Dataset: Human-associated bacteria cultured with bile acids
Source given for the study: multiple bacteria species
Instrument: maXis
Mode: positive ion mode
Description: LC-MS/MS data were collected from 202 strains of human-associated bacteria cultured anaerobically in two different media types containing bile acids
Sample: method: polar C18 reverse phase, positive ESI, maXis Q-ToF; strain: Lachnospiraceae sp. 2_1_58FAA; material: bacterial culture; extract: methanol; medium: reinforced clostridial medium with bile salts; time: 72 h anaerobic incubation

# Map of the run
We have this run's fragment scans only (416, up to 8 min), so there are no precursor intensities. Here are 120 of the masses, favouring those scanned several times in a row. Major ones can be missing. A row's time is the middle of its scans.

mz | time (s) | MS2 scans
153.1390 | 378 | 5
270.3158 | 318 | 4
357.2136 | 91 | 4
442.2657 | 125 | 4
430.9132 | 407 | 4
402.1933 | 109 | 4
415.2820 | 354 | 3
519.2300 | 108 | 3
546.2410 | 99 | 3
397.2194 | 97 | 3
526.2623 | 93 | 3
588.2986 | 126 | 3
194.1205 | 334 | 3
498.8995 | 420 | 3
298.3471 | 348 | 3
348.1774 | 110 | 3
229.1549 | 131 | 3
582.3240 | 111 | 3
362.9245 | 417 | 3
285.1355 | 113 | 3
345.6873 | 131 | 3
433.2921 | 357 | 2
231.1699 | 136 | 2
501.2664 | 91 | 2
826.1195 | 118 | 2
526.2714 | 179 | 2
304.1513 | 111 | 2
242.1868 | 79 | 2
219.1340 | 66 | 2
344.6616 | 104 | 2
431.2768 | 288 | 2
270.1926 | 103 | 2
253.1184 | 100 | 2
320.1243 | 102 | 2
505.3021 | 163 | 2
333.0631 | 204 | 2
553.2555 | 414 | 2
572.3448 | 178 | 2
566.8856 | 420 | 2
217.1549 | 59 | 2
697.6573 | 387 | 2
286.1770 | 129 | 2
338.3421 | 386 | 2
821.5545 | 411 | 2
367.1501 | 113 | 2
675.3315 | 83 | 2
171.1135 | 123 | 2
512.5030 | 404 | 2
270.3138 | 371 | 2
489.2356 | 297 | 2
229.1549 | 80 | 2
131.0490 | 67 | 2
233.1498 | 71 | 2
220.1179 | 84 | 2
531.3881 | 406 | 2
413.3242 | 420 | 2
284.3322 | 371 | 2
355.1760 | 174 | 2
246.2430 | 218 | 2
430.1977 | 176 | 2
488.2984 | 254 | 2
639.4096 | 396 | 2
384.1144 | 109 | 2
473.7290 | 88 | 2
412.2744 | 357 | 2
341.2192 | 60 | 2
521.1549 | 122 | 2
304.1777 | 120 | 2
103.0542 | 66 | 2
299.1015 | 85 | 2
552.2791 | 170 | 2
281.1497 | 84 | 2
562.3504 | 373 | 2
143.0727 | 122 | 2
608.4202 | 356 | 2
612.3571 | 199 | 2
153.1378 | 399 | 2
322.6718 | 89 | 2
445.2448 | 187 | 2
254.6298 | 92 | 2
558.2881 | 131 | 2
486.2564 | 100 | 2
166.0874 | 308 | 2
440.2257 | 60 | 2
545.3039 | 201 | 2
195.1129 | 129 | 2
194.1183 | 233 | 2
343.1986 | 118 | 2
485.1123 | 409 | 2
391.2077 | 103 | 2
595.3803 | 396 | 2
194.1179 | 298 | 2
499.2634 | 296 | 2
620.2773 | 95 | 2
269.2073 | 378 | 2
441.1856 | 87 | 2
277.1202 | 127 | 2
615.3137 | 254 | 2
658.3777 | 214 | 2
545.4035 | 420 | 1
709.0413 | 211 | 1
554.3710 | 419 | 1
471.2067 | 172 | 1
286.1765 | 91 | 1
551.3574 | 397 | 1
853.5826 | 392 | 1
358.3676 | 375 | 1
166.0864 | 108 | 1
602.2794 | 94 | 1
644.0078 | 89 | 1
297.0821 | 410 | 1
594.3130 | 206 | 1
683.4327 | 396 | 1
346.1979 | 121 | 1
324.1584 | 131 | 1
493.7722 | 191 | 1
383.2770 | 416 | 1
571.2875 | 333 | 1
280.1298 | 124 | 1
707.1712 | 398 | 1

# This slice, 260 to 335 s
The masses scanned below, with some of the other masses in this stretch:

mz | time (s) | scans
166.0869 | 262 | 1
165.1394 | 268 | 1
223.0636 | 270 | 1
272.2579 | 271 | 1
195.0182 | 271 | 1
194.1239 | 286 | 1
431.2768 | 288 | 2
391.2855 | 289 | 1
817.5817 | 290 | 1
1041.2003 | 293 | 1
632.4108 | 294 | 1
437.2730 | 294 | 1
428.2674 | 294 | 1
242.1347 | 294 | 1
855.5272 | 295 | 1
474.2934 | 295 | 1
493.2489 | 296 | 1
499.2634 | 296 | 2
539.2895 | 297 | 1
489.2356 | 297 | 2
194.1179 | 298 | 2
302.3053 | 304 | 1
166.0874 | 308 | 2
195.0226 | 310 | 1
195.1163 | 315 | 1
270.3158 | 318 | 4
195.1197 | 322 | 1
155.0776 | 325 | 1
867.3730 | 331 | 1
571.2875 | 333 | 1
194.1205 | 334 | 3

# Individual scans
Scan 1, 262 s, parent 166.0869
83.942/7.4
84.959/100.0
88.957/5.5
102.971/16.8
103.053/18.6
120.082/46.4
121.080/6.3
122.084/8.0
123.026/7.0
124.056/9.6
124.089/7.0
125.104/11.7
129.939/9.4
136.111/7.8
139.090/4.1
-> Ion formula C9H12NO2+; adduct and structure open. A better scan would help confirm this. Much of the strong signal is not assigned to this ion.

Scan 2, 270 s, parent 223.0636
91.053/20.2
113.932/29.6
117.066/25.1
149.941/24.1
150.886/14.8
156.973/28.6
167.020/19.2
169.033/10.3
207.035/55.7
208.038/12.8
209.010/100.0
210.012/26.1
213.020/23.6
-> Tentative composition C9H19S3+. A better scan would help confirm this. Much of the strong signal is not assigned to this ion.

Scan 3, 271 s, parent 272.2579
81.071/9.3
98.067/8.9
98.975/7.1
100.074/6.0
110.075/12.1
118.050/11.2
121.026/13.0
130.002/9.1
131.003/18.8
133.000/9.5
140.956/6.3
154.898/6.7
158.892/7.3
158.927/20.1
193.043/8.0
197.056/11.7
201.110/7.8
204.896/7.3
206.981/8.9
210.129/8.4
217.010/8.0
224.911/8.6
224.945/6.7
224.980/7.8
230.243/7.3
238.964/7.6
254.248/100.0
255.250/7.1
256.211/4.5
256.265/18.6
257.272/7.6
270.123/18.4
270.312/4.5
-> Ion formula C16H34NO2+; adduct and structure open.

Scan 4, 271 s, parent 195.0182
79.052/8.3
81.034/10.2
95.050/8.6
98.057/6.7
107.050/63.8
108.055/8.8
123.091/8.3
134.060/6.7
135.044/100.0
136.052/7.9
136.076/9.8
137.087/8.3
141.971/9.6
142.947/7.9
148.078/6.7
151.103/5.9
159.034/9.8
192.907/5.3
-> Unassigned.

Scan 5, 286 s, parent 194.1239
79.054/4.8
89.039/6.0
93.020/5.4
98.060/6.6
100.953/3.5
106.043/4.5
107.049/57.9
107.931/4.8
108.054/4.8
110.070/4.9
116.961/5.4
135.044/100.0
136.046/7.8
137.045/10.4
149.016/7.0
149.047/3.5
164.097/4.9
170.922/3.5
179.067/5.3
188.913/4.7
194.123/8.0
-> No annotation.

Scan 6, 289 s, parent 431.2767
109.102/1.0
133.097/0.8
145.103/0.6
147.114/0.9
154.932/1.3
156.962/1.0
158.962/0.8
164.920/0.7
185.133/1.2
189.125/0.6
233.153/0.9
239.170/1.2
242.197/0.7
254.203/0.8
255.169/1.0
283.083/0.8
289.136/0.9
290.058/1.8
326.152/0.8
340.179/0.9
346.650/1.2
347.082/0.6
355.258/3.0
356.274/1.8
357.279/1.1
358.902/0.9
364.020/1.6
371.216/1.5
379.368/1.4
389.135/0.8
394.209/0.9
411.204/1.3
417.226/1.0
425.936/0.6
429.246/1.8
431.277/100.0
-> Ion formula C24H40NaO5+; adduct and structure open. A better scan would help confirm this.

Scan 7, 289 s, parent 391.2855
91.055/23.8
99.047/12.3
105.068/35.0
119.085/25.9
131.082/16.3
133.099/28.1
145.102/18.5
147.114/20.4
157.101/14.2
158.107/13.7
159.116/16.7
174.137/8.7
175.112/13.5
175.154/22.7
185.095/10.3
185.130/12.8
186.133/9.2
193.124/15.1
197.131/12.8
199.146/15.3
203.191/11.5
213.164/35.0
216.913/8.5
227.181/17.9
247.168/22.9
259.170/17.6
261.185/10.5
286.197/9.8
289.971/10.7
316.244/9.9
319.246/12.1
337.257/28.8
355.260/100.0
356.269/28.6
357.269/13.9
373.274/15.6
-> Ion formula C24H39O4+; adduct and structure open.

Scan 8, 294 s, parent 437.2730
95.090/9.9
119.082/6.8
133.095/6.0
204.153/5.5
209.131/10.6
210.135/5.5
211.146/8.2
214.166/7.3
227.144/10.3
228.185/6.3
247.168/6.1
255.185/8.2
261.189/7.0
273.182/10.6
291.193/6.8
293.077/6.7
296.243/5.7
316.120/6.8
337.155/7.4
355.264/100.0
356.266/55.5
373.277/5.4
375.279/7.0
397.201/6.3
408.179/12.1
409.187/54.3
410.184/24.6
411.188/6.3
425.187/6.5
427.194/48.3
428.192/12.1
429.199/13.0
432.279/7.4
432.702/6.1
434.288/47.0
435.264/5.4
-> Tentative composition C25H41O4S+. A better scan would help confirm this. Much of the strong signal is not assigned to this ion.

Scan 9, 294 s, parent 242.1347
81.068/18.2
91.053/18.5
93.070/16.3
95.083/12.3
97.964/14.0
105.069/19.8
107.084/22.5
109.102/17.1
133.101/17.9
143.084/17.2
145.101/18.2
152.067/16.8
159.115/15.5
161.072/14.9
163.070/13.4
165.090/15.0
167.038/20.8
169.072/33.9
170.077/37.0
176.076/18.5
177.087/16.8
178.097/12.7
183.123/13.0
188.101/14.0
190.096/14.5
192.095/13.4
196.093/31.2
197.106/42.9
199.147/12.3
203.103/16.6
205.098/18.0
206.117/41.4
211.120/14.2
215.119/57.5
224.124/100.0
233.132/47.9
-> Neutral losses: H2O to 224.124, C2H6O to 196.093. Fragments with one fitting formula: 109.102 C8H13+.

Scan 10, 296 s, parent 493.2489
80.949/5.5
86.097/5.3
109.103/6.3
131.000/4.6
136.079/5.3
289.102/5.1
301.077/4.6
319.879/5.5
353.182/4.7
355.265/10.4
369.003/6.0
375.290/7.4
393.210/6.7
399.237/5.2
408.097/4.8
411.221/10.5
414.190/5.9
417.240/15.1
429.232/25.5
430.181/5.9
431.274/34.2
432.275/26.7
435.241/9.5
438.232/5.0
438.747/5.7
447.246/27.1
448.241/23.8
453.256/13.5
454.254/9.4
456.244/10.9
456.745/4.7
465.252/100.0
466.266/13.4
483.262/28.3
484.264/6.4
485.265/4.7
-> Neutral losses: CO to 465.252, CH2O2 + H2O to 429.232. Fragments with one fitting formula: 86.097 C5H12N+.

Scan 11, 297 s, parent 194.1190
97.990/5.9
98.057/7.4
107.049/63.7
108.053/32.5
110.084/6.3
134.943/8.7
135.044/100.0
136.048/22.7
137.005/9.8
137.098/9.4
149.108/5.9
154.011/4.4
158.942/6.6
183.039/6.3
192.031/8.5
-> Tentative composition C11H16NO2+. A better scan would help confirm this. (p = 0.77).
Fragment ions: 135.044: C8H7O2+ (loss of C3H9N); 107.049: C7H7O+ (loss of C4H9NO)
Candidates for C11H16NO2 [M]+, with the chance of each: (4-carboxyphenyl)methyl-trimethylazanium, C[N+](C)(C)Cc1ccc(C(=O)O)cc1 0.10; something else 0.90

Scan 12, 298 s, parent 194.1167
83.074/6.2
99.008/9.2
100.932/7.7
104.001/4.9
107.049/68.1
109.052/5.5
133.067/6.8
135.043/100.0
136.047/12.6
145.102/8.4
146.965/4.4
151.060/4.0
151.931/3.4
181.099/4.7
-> Ion formula C11H16NO2+; adduct and structure open. A better scan would help confirm this. (p = 0.97).
Fragment ions: 135.043: C8H7O2+ (loss of C3H9N); 107.049: C7H7O+ (loss of C4H9NO)

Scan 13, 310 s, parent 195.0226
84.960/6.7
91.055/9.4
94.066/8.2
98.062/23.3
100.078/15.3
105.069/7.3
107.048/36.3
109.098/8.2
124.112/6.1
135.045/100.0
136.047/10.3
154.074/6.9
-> Fragments with one fitting formula: 91.055 C7H7+.

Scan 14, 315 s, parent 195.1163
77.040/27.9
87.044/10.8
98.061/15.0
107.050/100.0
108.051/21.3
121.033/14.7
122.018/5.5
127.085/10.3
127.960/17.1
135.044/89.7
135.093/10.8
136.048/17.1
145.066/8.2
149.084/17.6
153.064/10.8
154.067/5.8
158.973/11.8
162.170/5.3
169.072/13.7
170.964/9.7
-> No annotation.

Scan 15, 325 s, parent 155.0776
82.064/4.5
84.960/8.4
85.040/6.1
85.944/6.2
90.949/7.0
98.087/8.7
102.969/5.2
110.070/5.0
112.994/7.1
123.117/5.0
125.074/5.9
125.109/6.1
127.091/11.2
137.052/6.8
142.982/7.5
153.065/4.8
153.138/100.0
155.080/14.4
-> Not annotated.

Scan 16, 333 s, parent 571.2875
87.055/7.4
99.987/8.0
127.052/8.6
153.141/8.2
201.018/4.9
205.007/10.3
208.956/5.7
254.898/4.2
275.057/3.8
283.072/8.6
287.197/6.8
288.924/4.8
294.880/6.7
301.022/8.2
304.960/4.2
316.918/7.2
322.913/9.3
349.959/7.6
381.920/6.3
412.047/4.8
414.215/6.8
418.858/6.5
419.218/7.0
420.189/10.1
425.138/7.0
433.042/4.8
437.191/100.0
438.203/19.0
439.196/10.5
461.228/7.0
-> Tentative composition C32H43O9+. A better scan would help confirm this. Much of the strong signal is not assigned to this ion.

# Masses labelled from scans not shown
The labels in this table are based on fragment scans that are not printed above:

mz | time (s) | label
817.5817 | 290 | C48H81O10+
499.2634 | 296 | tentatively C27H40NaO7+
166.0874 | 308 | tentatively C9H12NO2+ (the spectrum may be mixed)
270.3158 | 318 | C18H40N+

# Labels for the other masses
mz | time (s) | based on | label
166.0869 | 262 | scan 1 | probably C9H12NO2+ (the spectrum may be mixed)
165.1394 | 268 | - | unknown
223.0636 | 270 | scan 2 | tentatively C9H19S3+ (the spectrum may be mixed)
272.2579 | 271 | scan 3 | probably C16H34NO2+
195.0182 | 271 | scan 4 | unknown
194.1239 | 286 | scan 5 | unknown
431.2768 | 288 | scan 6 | probably C24H40NaO5+
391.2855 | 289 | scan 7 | probably C24H39O4+
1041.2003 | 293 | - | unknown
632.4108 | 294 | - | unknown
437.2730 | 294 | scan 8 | tentatively C25H41O4S+ (the spectrum may be mixed)
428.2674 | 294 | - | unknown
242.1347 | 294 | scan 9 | unknown
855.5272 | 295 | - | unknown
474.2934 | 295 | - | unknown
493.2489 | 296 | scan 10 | unknown
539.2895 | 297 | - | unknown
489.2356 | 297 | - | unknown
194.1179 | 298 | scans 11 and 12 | tentatively C11H16NO2+
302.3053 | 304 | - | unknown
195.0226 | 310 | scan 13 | unknown
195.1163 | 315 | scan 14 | unknown
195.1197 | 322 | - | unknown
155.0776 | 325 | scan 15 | unknown
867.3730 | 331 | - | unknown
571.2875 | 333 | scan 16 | tentatively C32H43O9+ (the spectrum may be mixed)
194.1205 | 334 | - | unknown